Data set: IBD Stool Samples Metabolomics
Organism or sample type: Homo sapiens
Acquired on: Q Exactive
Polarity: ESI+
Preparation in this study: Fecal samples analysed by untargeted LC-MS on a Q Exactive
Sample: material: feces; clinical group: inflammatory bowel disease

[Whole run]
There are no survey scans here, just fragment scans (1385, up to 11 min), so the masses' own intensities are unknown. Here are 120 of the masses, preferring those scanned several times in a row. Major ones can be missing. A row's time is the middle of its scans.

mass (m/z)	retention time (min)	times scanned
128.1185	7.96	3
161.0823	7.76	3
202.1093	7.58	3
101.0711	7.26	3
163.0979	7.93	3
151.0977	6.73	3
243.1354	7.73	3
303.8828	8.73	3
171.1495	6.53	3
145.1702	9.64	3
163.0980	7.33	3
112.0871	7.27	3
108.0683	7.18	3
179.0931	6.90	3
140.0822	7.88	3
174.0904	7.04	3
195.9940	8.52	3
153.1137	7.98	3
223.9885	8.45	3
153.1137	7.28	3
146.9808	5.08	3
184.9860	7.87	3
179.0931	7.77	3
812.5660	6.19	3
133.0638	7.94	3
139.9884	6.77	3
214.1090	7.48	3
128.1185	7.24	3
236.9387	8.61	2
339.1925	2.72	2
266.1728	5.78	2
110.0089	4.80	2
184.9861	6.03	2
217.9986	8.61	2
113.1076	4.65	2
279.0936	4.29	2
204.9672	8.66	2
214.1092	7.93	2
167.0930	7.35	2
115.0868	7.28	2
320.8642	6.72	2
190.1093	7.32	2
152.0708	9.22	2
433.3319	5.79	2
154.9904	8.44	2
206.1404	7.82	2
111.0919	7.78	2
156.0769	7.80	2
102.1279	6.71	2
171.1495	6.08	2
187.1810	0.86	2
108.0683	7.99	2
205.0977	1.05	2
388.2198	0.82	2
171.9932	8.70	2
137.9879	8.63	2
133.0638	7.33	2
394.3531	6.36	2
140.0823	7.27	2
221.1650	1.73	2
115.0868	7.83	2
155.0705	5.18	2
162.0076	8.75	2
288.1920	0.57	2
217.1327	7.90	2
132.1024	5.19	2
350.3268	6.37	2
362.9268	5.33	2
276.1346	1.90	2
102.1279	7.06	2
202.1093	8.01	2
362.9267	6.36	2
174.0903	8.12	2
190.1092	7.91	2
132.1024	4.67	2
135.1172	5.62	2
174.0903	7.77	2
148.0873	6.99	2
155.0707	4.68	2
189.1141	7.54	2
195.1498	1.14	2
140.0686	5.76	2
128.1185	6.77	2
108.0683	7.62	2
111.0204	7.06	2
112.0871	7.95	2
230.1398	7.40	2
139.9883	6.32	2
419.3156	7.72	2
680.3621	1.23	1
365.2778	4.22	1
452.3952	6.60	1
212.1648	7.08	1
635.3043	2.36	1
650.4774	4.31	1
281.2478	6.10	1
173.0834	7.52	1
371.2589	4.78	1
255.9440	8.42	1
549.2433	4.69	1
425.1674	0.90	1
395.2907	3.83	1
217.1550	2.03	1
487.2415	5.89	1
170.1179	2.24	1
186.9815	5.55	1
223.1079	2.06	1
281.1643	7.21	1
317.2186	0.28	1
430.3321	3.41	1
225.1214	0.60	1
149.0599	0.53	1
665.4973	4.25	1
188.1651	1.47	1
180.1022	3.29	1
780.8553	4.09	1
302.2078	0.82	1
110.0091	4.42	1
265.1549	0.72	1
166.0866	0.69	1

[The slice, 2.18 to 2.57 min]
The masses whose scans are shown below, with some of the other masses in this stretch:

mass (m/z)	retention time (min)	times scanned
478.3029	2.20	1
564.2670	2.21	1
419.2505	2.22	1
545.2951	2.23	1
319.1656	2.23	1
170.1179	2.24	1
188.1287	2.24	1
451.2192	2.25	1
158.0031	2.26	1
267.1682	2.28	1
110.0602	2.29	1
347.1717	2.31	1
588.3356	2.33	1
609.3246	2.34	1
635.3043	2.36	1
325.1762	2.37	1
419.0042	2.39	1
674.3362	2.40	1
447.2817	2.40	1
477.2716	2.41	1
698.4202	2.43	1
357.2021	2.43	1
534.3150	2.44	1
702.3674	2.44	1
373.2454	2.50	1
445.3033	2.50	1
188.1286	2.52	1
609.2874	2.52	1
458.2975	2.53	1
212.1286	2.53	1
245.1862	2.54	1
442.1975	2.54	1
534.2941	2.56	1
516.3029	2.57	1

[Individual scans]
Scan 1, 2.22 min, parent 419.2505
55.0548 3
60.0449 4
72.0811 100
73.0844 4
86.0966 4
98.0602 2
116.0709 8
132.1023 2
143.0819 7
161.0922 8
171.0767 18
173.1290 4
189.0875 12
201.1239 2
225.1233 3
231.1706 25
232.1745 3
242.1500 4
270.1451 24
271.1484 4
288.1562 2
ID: C18H35N4O7+; most likely C18H34N4O7 as [M+H]+. No structure assigned.
Peak formulas, by exact mass: 72.0811 = C4H10N+; 86.0966 = C5H12N+; 116.0709 = C5H10NO2+; 143.0819 = C6H11N2O2+; 161.0922 = C6H13N2O3+; 171.0767 = C7H11N2O3+; 189.0875 = C7H13N2O4+; 231.1706 = C11H23N2O3+; 270.1451 = C12H20N3O4+
Chance of each structure for C18H34N4O7 [M+H]+: CC(C)CC(NC(=O)C(NC(=O)C(NC(=O)C(N)CO)C(C)O)C(C)C)C(=O)O 22%; CCC(C)C(NC(=O)C(NC(=O)C(NC(=O)C(N)CO)C(C)O)C(C)C)C(=O)O (in silico) 3%; other 75%

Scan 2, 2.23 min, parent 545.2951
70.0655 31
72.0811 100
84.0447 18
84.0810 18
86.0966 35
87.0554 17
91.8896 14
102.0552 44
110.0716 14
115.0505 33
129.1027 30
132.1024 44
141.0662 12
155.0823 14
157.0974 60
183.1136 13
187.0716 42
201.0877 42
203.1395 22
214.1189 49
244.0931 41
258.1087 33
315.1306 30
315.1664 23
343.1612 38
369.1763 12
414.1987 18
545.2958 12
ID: Best ion formula, uncertain: C23H41N6O9+.
Peak formulas, by exact mass: 70.0655 = C4H8N+; 72.0811 = C4H10N+; 84.0447 = C4H6NO+; 84.0810 = C5H10N+; 86.0966 = C5H12N+; 87.0554 = C3H7N2O+; 102.0552 = C4H8NO2+; 110.0716 = C5H8N3+; 115.0505 = C4H7N2O2+; 129.1027 = C6H13N2O+; 132.1024 = C6H14NO2+; 141.0662 = C6H9N2O2+; 155.0823 = C7H11N2O2+; 157.0974 = C7H13N2O2+; 183.1136 = C9H15N2O2+; 187.0716 = C7H11N2O4+; 201.0877 = C8H13N2O4+; 203.1395 = C9H19N2O3+; 214.1189 = C9H16N3O3+; 244.0931 = C9H14N3O5+; 258.1087 = C10H16N3O5+; 315.1306 = C12H19N4O6+; 343.1612 = C14H23N4O6+; 414.1987 = C17H28N5O7+; 545.2958 = C23H41N6O9+ (precursor)

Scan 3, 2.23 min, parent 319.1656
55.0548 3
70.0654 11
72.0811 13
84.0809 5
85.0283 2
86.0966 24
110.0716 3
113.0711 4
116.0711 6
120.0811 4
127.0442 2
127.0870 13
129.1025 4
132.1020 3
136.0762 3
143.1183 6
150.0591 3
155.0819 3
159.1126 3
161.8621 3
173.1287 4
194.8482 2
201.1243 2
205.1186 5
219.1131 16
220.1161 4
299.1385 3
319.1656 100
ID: Best ion formula, uncertain: C17H23N2O4+.
Peak formulas, by exact mass: 55.0548 = C4H7+; 70.0654 = C4H8N+; 72.0811 = C4H10N+; 84.0809 = C5H10N+; 85.0283 = C4H5O2+; 86.0966 = C5H12N+; 113.0711 = C5H9N2O+; 116.0711 = C5H10NO2+; 120.0811 = C8H10N+; 127.0870 = C6H11N2O+; 129.1025 = C6H13N2O+; 132.1020 = C6H14NO2+; 136.0762 = C8H10NO+; 143.1183 = C7H15N2O+; 155.0819 = C7H11N2O2+; 159.1126 = C7H15N2O2+; 173.1287 = C8H17N2O2+; 201.1243 = C9H17N2O3+; 205.1186 = C8H17N2O4+; 219.1131 = C12H15N2O2+; 319.1656 = C17H23N2O4+ (precursor)

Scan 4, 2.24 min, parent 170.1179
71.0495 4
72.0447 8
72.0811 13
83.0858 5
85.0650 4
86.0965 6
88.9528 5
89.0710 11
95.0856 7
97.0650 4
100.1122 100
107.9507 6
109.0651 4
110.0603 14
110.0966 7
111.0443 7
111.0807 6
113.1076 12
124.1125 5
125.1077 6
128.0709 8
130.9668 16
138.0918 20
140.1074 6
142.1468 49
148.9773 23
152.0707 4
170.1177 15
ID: C9H16NO2+; most likely C9H15NO2 as [M+H]+. No structure assigned.
Peak formulas, by exact mass: 71.0495 = C4H7O+ (C5H9NO lost); 72.0447 = C3H6NO+ (C6H10O lost); 72.0811 = C4H10N+ (C5H6O2 lost); 83.0858 = C6H11+ (C3H5NO2 lost); 85.0650 = C5H9O+ (C4H7NO lost); 86.0965 = C5H12N+ (C4H4O2 lost); 95.0856 = C7H11+ (C2H5NO2 lost); 97.0650 = C6H9O+ (C3H7NO lost); 100.1122 = C6H14N+ (C3H2O2 lost); 110.0603 = C6H8NO+ (C3H8O lost); 110.0966 = C7H12N+ (C2H4O2 lost); 111.0443 = C6H7O2+ (C3H9N lost); 111.0807 = C7H11O+ (C2H5NO lost); 124.1125 = C8H14N+ (CH2O2 lost); 128.0709 = C6H10NO2+ (C3H6 lost); 138.0918 = C8H12NO+ (CH4O lost); 140.1074 = C8H14NO+ (CH2O lost); 170.1177 = C9H16NO2+ (precursor)

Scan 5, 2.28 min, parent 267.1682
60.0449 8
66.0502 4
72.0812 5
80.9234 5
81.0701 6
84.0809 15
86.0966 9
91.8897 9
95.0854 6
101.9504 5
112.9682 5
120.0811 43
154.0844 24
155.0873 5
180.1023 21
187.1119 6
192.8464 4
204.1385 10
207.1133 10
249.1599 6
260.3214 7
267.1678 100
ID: Tentatively Leucylleucine, CC(C)CC(N)C(=O)NC(CC(C)C)C(=O)O or a related isomer (C12H24N2O3, [M+Na]+). This scan alone may not settle the call.
Peak formulas, by exact mass: 60.0449 = C2H6NO+; 72.0812 = C4H10N+; 81.0701 = C6H9+; 84.0809 = C5H10N+; 86.0966 = C5H12N+; 95.0854 = C7H11+; 120.0811 = C8H10N+; 154.0844 = C6H13NNaO2+; 180.1023 = C10H14NO2+; 267.1678 = C12H24N2NaO3+ (precursor)
Chance of each structure for C12H24N2O3 [M+Na]+: Leucylleucine, CC(C)CC(N)C(=O)NC(CC(C)C)C(=O)O 23%; Isoleucylisoleucine, CCC(C)C(N)C(=O)NC(C(=O)O)C(C)CC 14%; H-Ile-Leu-OH, CCC(C)C(N)C(=O)NC(CC(C)C)C(=O)O 11%; H-Leu-Ile-OH, CCC(C)C(NC(=O)C(N)CC(C)C)C(=O)O 4%; other 48%

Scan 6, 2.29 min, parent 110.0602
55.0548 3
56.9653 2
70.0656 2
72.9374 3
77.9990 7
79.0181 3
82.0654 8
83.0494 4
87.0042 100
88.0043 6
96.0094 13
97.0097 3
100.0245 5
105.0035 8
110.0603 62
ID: Composition C6H8NO+; not identified further. This scan alone may not settle the call. Some main peaks are unassigned, so the spectrum may be mixed.

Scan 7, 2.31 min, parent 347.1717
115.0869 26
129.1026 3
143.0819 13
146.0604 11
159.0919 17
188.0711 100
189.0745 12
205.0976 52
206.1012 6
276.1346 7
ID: Likely CC(N)C(=O)NC(C)C(=O)NC(Cc1c[nH]c2ccccc12)C(=O)O or a close isomer (C17H22N4O4, [M+H]+).
Peak formulas, by exact mass: 115.0869 = C5H11N2O+; 143.0819 = C6H11N2O2+; 146.0604 = C9H8NO+; 159.0919 = C10H11N2+; 188.0711 = C11H10NO2+; 205.0976 = C11H13N2O2+; 276.1346 = C14H18N3O3+ (C3H5NO lost)

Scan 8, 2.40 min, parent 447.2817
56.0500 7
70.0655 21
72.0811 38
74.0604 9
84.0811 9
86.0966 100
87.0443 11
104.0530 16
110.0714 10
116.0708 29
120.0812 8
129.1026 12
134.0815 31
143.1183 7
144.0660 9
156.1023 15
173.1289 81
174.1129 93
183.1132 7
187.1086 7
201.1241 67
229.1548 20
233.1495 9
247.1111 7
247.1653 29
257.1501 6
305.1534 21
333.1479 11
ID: C20H39N4O7+; most likely C20H38N4O7 as [M+H]+. No structure assigned.
Peak formulas, by exact mass: 56.0500 = C3H6N+; 70.0655 = C4H8N+; 72.0811 = C4H10N+; 74.0604 = C3H8NO+; 84.0811 = C5H10N+; 86.0966 = C5H12N+; 87.0443 = C4H7O2+; 110.0714 = C5H8N3+; 116.0708 = C5H10NO2+; 120.0812 = C8H10N+; 129.1026 = C6H13N2O+; 134.0815 = C5H12NO3+; 143.1183 = C7H15N2O+; 144.0660 = C6H10NO3+; 156.1023 = C8H14NO2+; 173.1289 = C8H17N2O2+; 174.1129 = C8H16NO3+; 183.1132 = C9H15N2O2+; 187.1086 = C8H15N2O3+; 201.1241 = C9H17N2O3+; 229.1548 = C11H21N2O3+; 233.1495 = C10H21N2O4+; 247.1653 = C11H23N2O4+; 257.1501 = C12H21N2O4+

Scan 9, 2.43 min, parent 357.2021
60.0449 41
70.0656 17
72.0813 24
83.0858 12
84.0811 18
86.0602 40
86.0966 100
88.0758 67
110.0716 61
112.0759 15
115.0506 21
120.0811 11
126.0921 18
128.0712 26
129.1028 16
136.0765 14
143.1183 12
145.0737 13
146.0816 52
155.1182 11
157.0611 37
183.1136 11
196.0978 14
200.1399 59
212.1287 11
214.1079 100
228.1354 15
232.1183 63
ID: Ranked ion formulas (unconfirmed): C17H29N2O6+, score 0.31. Low-mass fragments fit 157.0611 C6H9N2O3+, 155.1182 C8H15N2O+, 146.0816 C6H12NO3+, 143.1183 C7H15N2O+, 136.0765 C8H10NO+, 129.1028 C6H13N2O+, 128.0712 C6H10NO2+, 126.0921 C7H12NO+, 120.0811 C8H10N+, 115.0506 C4H7N2O2+, 112.0759 C6H10NO+, 110.0716 C5H8N3+, 88.0758 C4H10NO+, 86.0966 C5H12N+, 86.0602 C4H8NO+, 84.0811 C5H10N+, 83.0858 C6H11+, 72.0813 C4H10N+, 70.0656 C4H8N+, 60.0449 C2H6NO+.

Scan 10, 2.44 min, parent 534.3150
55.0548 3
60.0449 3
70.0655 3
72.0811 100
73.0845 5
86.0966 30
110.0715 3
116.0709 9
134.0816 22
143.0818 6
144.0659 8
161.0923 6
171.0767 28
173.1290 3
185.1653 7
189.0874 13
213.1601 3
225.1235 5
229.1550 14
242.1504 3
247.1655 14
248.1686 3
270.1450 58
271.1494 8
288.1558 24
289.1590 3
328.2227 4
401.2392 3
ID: Best ion formula, uncertain: C23H44N5O9+. Another ion of the same compound would help confirm this.
Peak formulas, by exact mass: 72.0811 = C4H10N+; 86.0966 = C5H12N+; 116.0709 = C5H10NO2+; 134.0816 = C5H12NO3+; 143.0818 = C6H11N2O2+; 144.0659 = C6H10NO3+; 161.0923 = C6H13N2O3+; 171.0767 = C7H11N2O3+; 185.1653 = C10H21N2O+; 189.0874 = C7H13N2O4+; 225.1235 = C11H17N2O3+; 229.1550 = C11H21N2O3+; 247.1655 = C11H23N2O4+; 270.1450 = C12H20N3O4+; 288.1558 = C12H22N3O5+

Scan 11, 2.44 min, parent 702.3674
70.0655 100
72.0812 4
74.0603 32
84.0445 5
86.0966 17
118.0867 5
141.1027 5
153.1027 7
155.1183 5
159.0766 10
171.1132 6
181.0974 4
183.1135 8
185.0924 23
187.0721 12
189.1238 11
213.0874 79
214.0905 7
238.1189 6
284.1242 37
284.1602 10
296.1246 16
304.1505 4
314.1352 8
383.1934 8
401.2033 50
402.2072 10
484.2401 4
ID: Low-mass fragments fit 171.1132 C8H15N2O2+, 159.0766 C6H11N2O3+, 153.1027 C8H13N2O+, 118.0867 C5H12NO2+, 86.0966 C5H12N+, 74.0603 C3H8NO+, 70.0655 C4H8N+.

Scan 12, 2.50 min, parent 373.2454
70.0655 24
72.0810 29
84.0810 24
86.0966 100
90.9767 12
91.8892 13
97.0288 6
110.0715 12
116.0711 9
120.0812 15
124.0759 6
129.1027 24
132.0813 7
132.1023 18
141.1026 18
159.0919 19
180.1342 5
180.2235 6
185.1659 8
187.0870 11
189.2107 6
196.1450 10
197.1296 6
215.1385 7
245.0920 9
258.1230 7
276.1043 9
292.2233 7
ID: C17H33N4O5+; most likely C17H32N4O5 as [M+H]+. No structure assigned. This scan alone may not settle the call.
Peak formulas, by exact mass: 70.0655 = C4H8N+; 72.0810 = C4H10N+; 84.0810 = C5H10N+; 86.0966 = C5H12N+; 97.0288 = C5H5O2+; 110.0715 = C5H8N3+; 116.0711 = C5H10NO2+; 120.0812 = C8H10N+; 124.0759 = C7H10NO+; 129.1027 = C6H13N2O+; 132.0813 = C9H10N+; 132.1023 = C6H14NO2+; 141.1026 = C7H13N2O+; 159.0919 = C10H11N2+; 180.1342 = C6H18N3O3+; 185.1659 = C10H21N2O+; 187.0870 = C11H11N2O+; 196.1450 = C10H18N3O+; 197.1296 = C10H17N2O2+; 215.1385 = C10H19N2O3+; 292.2233 = C13H30N3O4+ (C4H3NO lost)

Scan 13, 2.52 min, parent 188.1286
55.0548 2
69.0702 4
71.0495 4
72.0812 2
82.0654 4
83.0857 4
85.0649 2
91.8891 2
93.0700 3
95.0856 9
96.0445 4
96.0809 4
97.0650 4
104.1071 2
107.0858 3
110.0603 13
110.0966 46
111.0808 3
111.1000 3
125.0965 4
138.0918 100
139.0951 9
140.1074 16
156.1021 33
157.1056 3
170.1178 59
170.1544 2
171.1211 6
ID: C9H18NO3+; most likely C9H17NO3 as [M+H]+. No structure assigned.
Peak formulas, by exact mass: 69.0702 = C5H9+; 71.0495 = C4H7O+; 82.0654 = C5H8N+; 95.0856 = C7H11+ (C2H7NO3 lost); 96.0445 = C5H6NO+; 96.0809 = C6H10N+ (C3H8O3 lost); 110.0603 = C6H8NO+; 110.0966 = C7H12N+ (C2H6O3 lost); 125.0965 = C8H13O+ (CH5NO2 lost); 138.0918 = C8H12NO+; 140.1074 = C8H14NO+ (CH4O2 lost); 156.1021 = C8H14NO2+ (CH4O lost); 170.1178 = C9H16NO2+ (H2O lost)

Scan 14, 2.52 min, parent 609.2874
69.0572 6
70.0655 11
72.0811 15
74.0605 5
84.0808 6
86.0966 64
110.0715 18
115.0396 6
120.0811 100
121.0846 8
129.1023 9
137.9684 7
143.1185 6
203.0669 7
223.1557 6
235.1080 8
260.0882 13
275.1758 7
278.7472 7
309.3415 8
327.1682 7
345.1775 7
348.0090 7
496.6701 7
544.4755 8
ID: Best ion formula, uncertain: C25H42N6NaO10+. Another ion of the same compound would help confirm this.
Peak formulas, by exact mass: 70.0655 = C4H8N+; 72.0811 = C4H10N+; 74.0605 = C3H8NO+; 84.0808 = C5H10N+; 86.0966 = C5H12N+; 110.0715 = C5H8N3+; 115.0396 = C5H7O3+; 120.0811 = C8H10N+; 129.1023 = C6H13N2O+; 143.1185 = C7H15N2O+; 203.0669 = C7H11N2O5+; 223.1557 = C11H19N4O+; 235.1080 = C12H15N2O3+; 260.0882 = C9H14N3O6+; 275.1758 = C16H23N2O2+; 327.1682 = C17H24N2NaO3+; 345.1775 = C14H25N4O6+

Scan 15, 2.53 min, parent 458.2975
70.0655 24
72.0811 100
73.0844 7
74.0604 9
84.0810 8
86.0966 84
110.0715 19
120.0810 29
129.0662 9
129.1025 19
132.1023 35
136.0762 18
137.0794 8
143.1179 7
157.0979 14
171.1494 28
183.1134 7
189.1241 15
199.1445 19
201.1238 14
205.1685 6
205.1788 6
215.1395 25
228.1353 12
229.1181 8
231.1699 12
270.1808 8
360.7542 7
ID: C21H40N5O6+; most likely C21H39N5O6 as [M+H]+. No structure assigned.
Peak formulas, by exact mass: 70.0655 = C4H8N+; 72.0811 = C4H10N+; 74.0604 = C3H8NO+; 84.0810 = C5H10N+; 86.0966 = C5H12N+; 110.0715 = C5H8N3+; 120.0810 = C8H10N+; 129.0662 = C5H9N2O2+; 129.1025 = C6H13N2O+; 132.1023 = C6H14NO2+; 136.0762 = C8H10NO+; 143.1179 = C7H15N2O+; 157.0979 = C7H13N2O2+; 171.1494 = C9H19N2O+; 183.1134 = C9H15N2O2+; 189.1241 = C8H17N2O3+; 199.1445 = C10H19N2O2+; 201.1238 = C9H17N2O3+; 215.1395 = C10H19N2O3+; 228.1353 = C10H18N3O3+; 229.1181 = C10H17N2O4+; 231.1699 = C11H23N2O3+
Chance of each structure for C21H39N5O6 [M+H]+: CCC(C)C(NC(=O)C(NC(=O)C(N)C(C)C)C(C)C)C(=O)NC(CCC(N)=O)C(=O)O 19%; CCC(C)C(NC(=O)C(NC(=O)C(NC(=O)C(N)CCC(N)=O)C(C)C)C(C)C)C(=O)O (in silico) 3%; other 78%

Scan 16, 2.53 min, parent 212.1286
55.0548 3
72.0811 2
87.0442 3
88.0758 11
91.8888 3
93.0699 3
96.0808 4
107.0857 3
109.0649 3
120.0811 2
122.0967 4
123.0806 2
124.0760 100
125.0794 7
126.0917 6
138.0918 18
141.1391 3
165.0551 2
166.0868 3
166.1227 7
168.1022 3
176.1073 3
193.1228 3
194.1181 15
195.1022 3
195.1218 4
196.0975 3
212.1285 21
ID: Composition C11H18NO3+; not identified further.
Peak formulas, by exact mass: 88.0758 = C4H10NO+; 96.0808 = C6H10N+; 122.0967 = C8H12N+ (C3H6O3 lost); 124.0760 = C7H10NO+ (C4H8O2 lost); 126.0917 = C7H12NO+ (C4H6O2 lost); 138.0918 = C8H12NO+ (C3H6O2 lost); 166.1227 = C10H16NO+ (CH2O2 lost); 194.1181 = C11H16NO2+ (H2O lost); 212.1285 = C11H18NO3+ (precursor)

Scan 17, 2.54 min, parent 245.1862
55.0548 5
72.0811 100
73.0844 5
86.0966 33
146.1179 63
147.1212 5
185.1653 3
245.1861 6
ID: C12H25N2O3+; most likely C12H24N2O3 as [M+H]+. No structure assigned.
Peak formulas, by exact mass: 55.0548 = C4H7+; 72.0811 = C4H10N+; 86.0966 = C5H12N+; 146.1179 = C7H16NO2+ (C5H9NO lost); 245.1861 = C12H25N2O3+ (precursor)

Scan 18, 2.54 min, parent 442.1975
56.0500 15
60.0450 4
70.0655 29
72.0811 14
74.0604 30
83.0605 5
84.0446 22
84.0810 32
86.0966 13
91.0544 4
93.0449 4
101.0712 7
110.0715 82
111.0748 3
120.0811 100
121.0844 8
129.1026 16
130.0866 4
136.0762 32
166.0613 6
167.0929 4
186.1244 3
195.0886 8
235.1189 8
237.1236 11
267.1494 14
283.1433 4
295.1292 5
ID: Best ion formula, uncertain: C23H28N3O6+.
Peak formulas, by exact mass: 56.0500 = C3H6N+; 70.0655 = C4H8N+; 72.0811 = C4H10N+; 74.0604 = C3H8NO+; 83.0605 = C4H7N2+; 84.0446 = C4H6NO+; 84.0810 = C5H10N+; 86.0966 = C5H12N+; 101.0712 = C4H9N2O+; 110.0715 = C5H8N3+; 120.0811 = C8H10N+; 129.1026 = C6H13N2O+; 130.0866 = C6H12NO2+; 136.0762 = C8H10NO+; 166.0613 = C7H8N3O2+; 235.1189 = C10H19O6+; 237.1236 = C12H17N2O3+; 267.1494 = C17H19N2O+; 295.1292 = C14H19N2O5+

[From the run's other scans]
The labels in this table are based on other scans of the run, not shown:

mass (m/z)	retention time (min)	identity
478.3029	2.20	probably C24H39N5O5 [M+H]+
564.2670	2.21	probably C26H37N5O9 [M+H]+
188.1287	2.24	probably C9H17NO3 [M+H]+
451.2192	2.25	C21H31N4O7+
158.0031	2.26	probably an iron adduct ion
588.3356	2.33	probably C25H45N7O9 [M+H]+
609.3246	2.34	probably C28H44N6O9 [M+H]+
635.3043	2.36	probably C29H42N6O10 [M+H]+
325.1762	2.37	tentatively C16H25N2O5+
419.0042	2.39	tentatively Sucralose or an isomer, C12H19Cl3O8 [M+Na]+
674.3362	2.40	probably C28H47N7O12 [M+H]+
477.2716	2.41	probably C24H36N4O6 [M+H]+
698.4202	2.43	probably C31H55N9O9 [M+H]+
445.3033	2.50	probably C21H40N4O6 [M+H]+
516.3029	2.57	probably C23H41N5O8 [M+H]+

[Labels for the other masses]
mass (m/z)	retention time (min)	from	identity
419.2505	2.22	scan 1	probably C18H34N4O7 [M+H]+
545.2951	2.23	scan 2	tentatively C23H41N6O9+
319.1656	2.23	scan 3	tentatively C17H23N2O4+
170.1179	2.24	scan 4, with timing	probably [M+H-H2O]+ of the molecule that gives 188.1287 (C9H17NO3)
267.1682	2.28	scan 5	tentatively Leucylleucine or an isomer, C12H24N2O3 [M+Na]+
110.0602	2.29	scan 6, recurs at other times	probably C6H8NO+ (the spectrum may be mixed) (perhaps background, or a peak's tail)
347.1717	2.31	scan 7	likely CC(N)C(=O)NC(C)C(=O)NC(Cc1c[nH]c2ccccc12)C(=O)O or an isomer, C17H22N4O4 [M+H]+
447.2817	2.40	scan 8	probably C20H38N4O7 [M+H]+
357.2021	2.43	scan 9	no label
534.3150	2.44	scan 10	tentatively C23H44N5O9+
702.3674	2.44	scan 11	no label
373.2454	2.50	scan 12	probably C17H32N4O5 [M+H]+
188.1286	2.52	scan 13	probably C9H17NO3 [M+H]+
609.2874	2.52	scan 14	tentatively C25H42N6NaO10+
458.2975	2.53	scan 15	probably C21H39N5O6 [M+H]+
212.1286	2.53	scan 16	C11H18NO3+
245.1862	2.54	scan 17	probably C12H24N2O3 [M+H]+
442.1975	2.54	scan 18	tentatively C23H28N3O6+
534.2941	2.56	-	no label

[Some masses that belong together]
- At 2.24 min, 2 masses probably come from one molecule, C9H17NO3: 188.1287 [M+H]+ and 170.1179 [M+H-H2O]+.